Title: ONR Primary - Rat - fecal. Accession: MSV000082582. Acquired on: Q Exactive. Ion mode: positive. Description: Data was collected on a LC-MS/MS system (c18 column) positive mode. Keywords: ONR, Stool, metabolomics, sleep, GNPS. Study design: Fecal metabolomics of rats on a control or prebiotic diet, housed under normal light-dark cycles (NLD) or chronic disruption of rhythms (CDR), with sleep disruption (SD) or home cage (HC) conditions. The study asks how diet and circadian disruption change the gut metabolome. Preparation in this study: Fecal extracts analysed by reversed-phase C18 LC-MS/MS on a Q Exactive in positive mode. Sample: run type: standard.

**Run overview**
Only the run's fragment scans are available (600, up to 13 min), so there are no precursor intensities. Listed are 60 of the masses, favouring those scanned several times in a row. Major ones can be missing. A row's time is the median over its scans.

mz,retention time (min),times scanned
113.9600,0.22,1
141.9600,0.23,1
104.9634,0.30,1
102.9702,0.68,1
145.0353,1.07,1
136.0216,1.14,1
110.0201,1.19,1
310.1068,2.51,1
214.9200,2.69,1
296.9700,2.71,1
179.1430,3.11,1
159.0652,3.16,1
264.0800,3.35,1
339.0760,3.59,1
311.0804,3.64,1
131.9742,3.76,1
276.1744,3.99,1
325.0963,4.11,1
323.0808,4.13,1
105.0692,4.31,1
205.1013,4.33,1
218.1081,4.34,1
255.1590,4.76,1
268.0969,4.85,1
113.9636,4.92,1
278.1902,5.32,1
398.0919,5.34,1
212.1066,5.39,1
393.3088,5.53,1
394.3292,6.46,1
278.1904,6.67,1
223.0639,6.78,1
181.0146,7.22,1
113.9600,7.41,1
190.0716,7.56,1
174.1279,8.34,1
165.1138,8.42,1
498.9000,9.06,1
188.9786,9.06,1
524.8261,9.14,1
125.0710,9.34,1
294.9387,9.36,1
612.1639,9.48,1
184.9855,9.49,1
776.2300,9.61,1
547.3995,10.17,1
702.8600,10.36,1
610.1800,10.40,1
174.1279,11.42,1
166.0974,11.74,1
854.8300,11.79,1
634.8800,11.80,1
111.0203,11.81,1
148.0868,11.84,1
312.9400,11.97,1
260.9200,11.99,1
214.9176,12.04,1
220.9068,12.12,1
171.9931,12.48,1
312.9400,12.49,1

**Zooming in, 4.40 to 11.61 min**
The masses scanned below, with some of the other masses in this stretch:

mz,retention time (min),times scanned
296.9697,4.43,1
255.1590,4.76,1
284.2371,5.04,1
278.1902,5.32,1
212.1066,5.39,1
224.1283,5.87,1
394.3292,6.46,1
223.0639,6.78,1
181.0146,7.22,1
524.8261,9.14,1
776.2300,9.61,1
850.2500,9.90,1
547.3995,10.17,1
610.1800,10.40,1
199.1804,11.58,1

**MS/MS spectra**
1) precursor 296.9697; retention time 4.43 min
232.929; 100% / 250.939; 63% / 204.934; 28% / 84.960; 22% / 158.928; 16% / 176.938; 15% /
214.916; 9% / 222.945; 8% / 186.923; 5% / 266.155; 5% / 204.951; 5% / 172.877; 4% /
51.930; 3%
Likely inorganic or metal-containing ion. Confidence 0.80.

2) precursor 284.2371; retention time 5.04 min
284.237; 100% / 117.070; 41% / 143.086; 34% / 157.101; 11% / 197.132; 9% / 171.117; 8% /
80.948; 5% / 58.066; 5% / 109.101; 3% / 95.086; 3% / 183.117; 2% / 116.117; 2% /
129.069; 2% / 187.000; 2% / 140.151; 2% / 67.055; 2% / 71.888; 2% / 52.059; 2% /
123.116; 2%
C20H30N+; most likely C20H29N as [M+H]+. No structure assigned. Confidence 0.88.
Peaks: 284.237 C20H30N+ (precursor); 197.132 C15H17+; 183.117 C14H15+; 171.117 C13H15+; 157.101 C12H13+; 143.086 C11H11+; 129.069 C10H9+; 123.116 C9H15+; 117.070 C9H9+; 109.101 C8H13+; 95.086 C7H11+; 67.055 C5H7+; 58.066 C3H8N+
Candidates for C20H29N [M+H]+, with the chance of each: CN(C)CCC=C1c2ccccc2CCC2CCCCC12: 0.28; other: 0.72

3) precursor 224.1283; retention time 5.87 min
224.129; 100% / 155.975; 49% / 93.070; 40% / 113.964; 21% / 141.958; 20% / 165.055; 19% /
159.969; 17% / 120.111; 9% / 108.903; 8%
Tentative composition C12H18NO3+. The call may need more than this one scan.

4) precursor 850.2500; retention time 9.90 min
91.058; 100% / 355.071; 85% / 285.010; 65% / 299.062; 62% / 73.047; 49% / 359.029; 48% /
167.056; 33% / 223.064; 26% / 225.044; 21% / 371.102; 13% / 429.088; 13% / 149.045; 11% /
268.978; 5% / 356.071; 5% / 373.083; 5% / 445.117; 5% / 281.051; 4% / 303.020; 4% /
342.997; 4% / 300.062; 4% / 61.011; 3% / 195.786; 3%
Likely siloxane background ion. Confidence 0.95.

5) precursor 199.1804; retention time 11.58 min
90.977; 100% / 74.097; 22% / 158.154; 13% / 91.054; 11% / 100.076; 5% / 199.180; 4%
Tentative composition C11H23N2O+. Some main peaks are unassigned, so the spectrum may be mixed.

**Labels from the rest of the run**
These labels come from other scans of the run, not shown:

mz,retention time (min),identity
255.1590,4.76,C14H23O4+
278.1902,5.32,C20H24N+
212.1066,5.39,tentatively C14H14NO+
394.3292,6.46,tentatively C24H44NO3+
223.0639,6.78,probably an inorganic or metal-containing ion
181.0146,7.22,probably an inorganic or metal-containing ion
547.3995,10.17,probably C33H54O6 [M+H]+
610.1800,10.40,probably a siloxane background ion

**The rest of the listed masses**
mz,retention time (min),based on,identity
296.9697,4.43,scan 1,probably an inorganic or metal-containing ion
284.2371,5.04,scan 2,probably C20H29N [M+H]+
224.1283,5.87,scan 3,tentatively C12H18NO3+
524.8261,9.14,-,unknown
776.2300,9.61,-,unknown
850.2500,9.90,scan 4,probably a siloxane background ion
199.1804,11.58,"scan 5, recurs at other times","tentatively C11H23N2O+ (the spectrum may be mixed) (perhaps background, or a peak's tail)"